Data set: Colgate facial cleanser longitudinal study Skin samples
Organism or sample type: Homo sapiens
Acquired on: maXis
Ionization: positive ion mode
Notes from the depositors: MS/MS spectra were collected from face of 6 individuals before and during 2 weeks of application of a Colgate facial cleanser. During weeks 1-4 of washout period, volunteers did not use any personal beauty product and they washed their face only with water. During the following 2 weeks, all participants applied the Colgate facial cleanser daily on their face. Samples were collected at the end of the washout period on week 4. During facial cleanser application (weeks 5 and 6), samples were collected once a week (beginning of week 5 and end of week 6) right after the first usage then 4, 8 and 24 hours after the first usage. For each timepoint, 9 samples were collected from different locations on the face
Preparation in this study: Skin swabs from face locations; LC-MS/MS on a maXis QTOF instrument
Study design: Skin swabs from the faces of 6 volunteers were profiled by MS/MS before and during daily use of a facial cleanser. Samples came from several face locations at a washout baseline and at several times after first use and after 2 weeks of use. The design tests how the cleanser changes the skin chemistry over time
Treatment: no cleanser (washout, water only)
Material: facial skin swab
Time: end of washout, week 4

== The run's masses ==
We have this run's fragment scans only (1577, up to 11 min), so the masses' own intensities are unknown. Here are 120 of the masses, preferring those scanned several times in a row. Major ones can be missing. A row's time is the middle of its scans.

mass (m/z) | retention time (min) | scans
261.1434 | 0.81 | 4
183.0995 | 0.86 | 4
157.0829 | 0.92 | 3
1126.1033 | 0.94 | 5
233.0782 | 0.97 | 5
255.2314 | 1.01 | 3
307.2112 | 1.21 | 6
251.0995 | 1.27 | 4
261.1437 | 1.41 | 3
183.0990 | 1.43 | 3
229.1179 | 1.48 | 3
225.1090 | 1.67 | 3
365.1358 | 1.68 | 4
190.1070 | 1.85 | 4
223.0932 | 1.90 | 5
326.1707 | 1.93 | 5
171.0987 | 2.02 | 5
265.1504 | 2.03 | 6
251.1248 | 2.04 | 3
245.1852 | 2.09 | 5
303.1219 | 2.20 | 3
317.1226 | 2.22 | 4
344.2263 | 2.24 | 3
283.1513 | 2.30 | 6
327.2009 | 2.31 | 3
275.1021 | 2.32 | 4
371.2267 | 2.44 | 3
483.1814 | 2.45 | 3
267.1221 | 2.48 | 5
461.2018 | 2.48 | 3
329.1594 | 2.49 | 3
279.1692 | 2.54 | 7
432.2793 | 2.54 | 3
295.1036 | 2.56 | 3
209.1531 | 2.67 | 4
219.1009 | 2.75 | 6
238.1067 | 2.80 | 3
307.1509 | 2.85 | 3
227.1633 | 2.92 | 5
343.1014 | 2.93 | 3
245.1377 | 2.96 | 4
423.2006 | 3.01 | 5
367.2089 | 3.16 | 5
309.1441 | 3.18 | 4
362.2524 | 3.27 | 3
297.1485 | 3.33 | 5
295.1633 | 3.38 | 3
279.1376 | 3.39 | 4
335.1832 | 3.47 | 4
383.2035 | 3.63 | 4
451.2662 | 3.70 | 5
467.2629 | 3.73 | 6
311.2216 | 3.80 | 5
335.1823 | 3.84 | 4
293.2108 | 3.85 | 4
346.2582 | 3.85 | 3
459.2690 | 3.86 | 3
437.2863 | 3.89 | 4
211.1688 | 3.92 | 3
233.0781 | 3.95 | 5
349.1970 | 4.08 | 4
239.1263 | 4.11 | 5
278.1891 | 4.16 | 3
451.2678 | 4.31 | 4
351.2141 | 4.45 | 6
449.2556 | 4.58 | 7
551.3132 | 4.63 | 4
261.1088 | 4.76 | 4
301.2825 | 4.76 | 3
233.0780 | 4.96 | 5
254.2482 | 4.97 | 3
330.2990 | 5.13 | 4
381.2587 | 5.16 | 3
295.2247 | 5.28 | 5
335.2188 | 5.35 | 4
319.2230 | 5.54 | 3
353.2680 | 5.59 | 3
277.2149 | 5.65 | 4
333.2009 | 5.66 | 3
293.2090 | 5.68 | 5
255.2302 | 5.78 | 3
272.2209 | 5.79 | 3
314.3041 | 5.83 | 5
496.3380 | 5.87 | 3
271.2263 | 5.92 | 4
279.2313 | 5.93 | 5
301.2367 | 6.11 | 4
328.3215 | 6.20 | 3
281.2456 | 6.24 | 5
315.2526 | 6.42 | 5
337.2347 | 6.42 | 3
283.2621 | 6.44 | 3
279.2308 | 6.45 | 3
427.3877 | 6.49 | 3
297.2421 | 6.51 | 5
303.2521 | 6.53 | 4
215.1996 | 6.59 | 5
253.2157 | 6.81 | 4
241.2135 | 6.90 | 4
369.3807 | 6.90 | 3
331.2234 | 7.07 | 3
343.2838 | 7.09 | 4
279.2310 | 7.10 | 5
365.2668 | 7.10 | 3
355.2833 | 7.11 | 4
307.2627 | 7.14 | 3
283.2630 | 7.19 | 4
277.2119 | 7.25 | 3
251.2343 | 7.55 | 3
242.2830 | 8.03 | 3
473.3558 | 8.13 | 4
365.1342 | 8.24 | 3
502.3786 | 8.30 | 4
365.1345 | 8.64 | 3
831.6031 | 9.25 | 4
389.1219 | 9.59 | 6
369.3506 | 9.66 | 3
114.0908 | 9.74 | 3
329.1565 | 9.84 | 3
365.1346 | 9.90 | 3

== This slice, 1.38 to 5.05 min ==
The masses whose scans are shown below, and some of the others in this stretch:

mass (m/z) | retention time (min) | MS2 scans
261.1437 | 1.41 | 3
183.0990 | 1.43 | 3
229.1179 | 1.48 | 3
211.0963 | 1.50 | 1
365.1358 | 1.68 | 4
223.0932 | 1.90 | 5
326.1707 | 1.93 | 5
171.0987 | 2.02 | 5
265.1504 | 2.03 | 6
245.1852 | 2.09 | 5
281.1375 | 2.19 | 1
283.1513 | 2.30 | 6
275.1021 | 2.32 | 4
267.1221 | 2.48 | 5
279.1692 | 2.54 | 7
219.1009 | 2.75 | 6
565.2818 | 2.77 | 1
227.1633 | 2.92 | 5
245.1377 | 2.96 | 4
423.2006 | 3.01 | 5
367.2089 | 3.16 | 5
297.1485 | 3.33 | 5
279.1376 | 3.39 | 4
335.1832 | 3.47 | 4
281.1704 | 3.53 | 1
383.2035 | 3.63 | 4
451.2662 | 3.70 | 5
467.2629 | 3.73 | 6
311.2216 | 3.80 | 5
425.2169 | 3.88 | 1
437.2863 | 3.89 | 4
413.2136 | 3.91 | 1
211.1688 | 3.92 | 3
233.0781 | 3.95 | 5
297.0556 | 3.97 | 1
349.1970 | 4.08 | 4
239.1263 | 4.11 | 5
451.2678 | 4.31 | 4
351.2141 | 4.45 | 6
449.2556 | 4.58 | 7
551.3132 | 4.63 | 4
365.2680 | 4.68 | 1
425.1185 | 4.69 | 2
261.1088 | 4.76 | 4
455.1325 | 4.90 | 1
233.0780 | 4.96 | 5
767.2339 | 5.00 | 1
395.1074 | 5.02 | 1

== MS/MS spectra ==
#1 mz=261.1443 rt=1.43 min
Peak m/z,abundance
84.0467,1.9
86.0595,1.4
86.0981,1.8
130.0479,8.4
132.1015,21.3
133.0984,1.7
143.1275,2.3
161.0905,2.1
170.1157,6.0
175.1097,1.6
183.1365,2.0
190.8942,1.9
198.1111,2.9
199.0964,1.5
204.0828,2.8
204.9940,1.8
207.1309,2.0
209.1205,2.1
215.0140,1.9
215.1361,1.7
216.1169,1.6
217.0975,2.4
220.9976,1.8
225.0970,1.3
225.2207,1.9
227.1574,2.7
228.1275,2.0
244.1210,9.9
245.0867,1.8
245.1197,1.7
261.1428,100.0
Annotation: [M+H]+ of C11H20N2O5; a weak lead is gamma-Glutamylleucine, CC(C)CC(NC(=O)CCC(N)C(=O)O)C(=O)O or something close to it. Likely class: Carboxylic acids and derivatives.
Peak formulas, by exact mass:
  86.0595 C4H8NO+ (C7H13NO4 lost)
  132.1015 C6H14NO2+ (C5H7NO3 lost)
  161.0905 C6H13N2O3+ (C5H8O2 lost)
  170.1157 C9H16NO2+ (C2H5NO3 lost)
  198.1111 C10H16NO3+ (CH5NO2 lost)
  199.0964 C10H15O4+ (CH6N2O lost)
  261.1428 precursor
Ranked candidates for C11H20N2O5 [M+H]+:
  21% gamma-Glutamylleucine, CC(C)CC(NC(=O)CCC(N)C(=O)O)C(=O)O
  17% gamma-Glu-Ile, CCC(C)C(NC(=O)CCC(N)C(=O)O)C(=O)O
  8% 2-[[(4S)-4-amino-4-carboxybutanoyl]amino]hexanoic acid, CCCCC(NC(=O)CCC(N)C(=O)O)C(=O)O
  54% none of these

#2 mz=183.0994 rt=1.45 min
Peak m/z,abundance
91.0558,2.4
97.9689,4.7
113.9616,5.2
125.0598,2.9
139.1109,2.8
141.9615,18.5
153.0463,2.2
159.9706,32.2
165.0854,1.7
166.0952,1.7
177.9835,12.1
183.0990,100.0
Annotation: Likely inorganic or metal-containing ion.

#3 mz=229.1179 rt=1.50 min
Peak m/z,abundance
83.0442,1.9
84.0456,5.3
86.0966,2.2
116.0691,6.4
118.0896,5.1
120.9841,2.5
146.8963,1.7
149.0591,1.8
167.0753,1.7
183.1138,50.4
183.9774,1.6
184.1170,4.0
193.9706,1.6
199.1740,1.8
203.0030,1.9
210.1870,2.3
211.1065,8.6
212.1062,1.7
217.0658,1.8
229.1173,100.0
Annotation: Composition C10H17N2O4+; not identified further. This scan alone may not settle the call.

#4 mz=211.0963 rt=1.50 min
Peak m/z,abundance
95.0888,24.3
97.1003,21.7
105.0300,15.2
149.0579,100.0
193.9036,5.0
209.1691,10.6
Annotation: [M+H]+ of C11H14O4; best candidate, uncertain: 2-(2-Hydroxyethoxy)ethyl benzoate, O=C(OCCOCCO)c1ccccc1.
Peak formulas, by exact mass:
  97.1003 C7H13+ (C4H2O4 lost)
  149.0579 C9H9O2+ (C2H6O2 lost)
Ranked candidates for C11H14O4 [M+H]+:
  66% 2-(2-Hydroxyethoxy)ethyl benzoate, O=C(OCCOCCO)c1ccccc1
  34% none of these

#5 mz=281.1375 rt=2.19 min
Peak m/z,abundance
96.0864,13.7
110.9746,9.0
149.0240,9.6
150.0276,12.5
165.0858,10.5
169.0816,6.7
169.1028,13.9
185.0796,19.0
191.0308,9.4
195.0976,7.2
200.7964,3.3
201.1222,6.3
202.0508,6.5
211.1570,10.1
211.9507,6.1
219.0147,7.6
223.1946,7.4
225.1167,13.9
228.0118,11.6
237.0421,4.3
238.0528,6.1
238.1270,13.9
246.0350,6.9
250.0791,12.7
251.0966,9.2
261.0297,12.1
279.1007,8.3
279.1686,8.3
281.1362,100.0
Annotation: Best ion formula, uncertain: C15H21O5+. Another ion of the same compound would help confirm this.

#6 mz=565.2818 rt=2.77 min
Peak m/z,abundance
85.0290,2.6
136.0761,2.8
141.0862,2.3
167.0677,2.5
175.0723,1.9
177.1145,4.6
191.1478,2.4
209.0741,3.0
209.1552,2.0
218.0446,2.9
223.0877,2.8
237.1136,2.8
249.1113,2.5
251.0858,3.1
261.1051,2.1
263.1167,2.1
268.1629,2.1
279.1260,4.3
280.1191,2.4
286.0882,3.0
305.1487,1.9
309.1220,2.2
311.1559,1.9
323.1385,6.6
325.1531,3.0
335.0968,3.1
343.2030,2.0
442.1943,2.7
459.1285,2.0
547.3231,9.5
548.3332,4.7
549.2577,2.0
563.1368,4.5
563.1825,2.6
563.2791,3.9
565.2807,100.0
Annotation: Small ions: 136.0761 C8H10NO+, 85.0290 C4H5O2+.

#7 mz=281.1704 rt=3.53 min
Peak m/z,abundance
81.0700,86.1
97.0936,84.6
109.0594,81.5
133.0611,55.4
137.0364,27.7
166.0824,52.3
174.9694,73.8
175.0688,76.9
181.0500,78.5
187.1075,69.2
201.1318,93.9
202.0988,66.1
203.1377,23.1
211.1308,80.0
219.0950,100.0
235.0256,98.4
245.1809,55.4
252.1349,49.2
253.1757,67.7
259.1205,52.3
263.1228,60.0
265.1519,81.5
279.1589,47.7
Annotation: Precursor loses CO to 253.1757. Small ions: 81.0700 C6H9+.

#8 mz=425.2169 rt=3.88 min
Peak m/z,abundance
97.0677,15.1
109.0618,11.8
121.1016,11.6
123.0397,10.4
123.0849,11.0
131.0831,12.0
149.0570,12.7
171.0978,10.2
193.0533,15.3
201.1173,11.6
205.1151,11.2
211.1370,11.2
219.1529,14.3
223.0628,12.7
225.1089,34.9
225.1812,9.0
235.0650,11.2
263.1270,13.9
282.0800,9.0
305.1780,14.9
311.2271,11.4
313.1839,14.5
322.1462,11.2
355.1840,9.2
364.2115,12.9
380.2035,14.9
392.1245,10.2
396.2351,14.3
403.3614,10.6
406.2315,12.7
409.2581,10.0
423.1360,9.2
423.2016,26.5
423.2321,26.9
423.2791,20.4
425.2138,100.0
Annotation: Small ions: 121.1016 C9H13+.

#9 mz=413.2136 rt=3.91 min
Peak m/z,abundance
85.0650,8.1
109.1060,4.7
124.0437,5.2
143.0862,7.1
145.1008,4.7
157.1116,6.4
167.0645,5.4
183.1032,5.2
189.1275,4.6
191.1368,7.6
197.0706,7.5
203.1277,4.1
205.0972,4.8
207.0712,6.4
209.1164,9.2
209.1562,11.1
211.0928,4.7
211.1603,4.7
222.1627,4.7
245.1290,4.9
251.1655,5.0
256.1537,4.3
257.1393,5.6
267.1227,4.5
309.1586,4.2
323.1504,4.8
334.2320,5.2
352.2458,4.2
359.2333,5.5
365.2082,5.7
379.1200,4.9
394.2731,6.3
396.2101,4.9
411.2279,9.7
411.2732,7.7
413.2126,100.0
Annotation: Composition C19H34NaO8+; not identified further. Another ion of the same compound would help confirm this.

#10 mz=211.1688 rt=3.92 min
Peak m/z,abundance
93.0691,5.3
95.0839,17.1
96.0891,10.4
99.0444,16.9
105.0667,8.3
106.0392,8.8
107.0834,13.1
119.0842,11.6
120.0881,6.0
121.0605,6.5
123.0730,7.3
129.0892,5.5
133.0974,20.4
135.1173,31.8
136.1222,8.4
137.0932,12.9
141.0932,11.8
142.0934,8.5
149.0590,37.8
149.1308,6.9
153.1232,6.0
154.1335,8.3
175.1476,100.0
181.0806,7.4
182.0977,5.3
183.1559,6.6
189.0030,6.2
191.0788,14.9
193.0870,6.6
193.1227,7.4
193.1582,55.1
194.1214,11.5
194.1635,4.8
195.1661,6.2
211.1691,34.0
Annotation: Composition C13H23O2+; not identified further.
Peak formulas, by exact mass:
  93.0691 C7H9+ (C6H14O2 lost)
  95.0839 C7H11+ (C6H12O2 lost)
  99.0444 C5H7O2+ (C8H16 lost)
  129.0892 C7H13O2+ (C6H10 lost)
  135.1173 C10H15+ (C3H8O2 lost)
  149.1308 C11H17+ (C2H6O2 lost)
  175.1476 C13H19+ (2 H2O lost)
  193.1582 C13H21O+ (H2O lost)
  211.1691 precursor

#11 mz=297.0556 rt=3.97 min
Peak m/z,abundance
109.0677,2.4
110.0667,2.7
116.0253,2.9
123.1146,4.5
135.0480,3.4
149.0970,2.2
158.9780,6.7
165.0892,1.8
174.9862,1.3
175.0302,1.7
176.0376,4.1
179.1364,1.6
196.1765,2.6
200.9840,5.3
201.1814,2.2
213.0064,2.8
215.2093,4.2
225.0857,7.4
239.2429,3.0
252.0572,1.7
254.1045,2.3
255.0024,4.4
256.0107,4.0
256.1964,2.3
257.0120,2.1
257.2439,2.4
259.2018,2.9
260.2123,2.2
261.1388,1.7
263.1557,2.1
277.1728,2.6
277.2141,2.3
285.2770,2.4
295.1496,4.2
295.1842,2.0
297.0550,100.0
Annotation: Best ion formula, uncertain: C14H15Cl2N2O+.

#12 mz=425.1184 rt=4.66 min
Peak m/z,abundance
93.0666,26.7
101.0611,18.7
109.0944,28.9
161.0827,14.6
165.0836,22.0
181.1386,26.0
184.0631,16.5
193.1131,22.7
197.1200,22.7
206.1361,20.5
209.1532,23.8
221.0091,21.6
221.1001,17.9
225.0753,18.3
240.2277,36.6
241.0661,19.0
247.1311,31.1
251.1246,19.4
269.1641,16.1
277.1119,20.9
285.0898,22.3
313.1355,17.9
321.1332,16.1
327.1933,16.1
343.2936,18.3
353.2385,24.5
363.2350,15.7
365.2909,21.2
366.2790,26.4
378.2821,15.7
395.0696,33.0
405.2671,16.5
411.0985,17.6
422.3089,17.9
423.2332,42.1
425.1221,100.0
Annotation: Best ion formula, uncertain: C21H22NaO8+. This scan alone may not settle the call.

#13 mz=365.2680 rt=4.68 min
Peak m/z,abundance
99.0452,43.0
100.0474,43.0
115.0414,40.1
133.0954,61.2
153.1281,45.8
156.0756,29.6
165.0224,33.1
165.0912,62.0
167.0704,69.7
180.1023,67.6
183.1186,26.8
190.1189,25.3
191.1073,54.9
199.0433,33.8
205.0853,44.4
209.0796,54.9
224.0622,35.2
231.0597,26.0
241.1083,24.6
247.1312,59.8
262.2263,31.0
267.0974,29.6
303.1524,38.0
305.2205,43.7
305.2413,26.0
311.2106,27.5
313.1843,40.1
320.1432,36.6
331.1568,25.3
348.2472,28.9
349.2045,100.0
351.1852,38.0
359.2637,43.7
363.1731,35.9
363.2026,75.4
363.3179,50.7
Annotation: Small ions: 153.1281 C10H17O+, 133.0954 C5H13N2O2+.

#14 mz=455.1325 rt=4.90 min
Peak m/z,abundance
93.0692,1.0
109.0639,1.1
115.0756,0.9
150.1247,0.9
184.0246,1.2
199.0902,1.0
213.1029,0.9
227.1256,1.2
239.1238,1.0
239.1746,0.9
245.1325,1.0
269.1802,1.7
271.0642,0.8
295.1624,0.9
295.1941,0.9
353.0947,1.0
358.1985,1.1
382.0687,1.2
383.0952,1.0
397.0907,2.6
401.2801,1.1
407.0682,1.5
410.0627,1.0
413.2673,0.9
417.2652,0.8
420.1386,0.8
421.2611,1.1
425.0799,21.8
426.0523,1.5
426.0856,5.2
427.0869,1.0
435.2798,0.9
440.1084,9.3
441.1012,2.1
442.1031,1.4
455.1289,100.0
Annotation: Best ion formula, uncertain: C22H24NaO9+. This scan alone may not settle the call.
Peak formulas, by exact mass:
  93.0692 C7H9+
  109.0639 C7H9O+
  115.0756 C6H11O2+
  245.1325 C19H17+
  425.0799 C20H18NaO9+ (C2H6 lost)
  455.1289 precursor

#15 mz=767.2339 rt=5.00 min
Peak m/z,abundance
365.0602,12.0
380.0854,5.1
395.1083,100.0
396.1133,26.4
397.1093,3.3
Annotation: Composition C40H40NaO14+; not identified further. Likely class: Flavonoids.

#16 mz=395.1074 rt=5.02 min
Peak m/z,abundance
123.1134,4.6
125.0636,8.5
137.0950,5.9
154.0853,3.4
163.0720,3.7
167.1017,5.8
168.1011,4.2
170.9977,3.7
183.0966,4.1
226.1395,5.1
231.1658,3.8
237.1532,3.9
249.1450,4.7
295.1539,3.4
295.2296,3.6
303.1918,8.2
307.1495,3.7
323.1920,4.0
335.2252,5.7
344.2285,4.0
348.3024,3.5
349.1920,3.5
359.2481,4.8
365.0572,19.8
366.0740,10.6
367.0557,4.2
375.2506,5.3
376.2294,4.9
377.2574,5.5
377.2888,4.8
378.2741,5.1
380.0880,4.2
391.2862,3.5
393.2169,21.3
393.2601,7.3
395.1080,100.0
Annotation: Best ion formula, uncertain: C20H20NaO7+. This scan alone may not settle the call.

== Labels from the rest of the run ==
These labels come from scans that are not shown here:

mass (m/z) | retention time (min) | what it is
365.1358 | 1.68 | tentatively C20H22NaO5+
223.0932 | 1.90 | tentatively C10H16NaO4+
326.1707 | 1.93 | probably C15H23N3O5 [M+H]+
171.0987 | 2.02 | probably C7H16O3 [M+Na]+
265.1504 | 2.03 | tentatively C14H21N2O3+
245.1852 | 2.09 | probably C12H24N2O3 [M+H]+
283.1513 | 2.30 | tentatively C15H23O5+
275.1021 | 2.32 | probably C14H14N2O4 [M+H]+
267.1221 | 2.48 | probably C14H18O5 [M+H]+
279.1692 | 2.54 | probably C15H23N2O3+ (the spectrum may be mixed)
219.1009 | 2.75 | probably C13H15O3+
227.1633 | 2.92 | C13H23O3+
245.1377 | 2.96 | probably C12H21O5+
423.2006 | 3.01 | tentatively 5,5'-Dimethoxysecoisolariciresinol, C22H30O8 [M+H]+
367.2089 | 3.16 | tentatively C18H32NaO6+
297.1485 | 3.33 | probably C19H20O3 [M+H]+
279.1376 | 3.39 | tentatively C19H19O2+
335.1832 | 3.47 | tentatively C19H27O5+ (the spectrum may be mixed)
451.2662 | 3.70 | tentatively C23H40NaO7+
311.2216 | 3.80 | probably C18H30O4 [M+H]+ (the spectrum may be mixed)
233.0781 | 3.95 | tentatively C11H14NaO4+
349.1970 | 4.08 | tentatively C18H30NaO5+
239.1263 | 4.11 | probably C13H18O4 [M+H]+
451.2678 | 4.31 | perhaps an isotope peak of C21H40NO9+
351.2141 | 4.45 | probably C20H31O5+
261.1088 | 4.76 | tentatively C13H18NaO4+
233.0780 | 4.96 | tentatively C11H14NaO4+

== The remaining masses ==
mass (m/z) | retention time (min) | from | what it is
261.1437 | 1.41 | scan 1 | tentatively gamma-Glutamylleucine or an isomer, C11H20N2O5 [M+H]+
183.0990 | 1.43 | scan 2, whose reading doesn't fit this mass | not assigned
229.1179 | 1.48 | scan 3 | probably C10H17N2O4+
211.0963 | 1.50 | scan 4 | tentatively 2-(2-Hydroxyethoxy)ethyl benzoate, C11H14O4 [M+H]+, usually a lab contaminant
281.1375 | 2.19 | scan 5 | tentatively C15H21O5+
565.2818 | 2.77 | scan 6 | not assigned
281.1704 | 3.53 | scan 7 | not assigned
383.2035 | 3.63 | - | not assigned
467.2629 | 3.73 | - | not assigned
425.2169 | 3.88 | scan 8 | not assigned
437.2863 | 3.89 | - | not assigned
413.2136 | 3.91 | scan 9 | probably C19H34NaO8+
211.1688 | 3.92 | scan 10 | C13H23O2+
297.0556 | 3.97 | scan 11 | tentatively C14H15Cl2N2O+
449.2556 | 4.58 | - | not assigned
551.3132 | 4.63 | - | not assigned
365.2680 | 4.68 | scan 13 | not assigned
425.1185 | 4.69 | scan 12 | tentatively C21H22NaO8+
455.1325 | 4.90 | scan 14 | tentatively C22H24NaO9+
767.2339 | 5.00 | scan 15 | C40H40NaO14+
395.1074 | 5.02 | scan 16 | tentatively C20H20NaO7+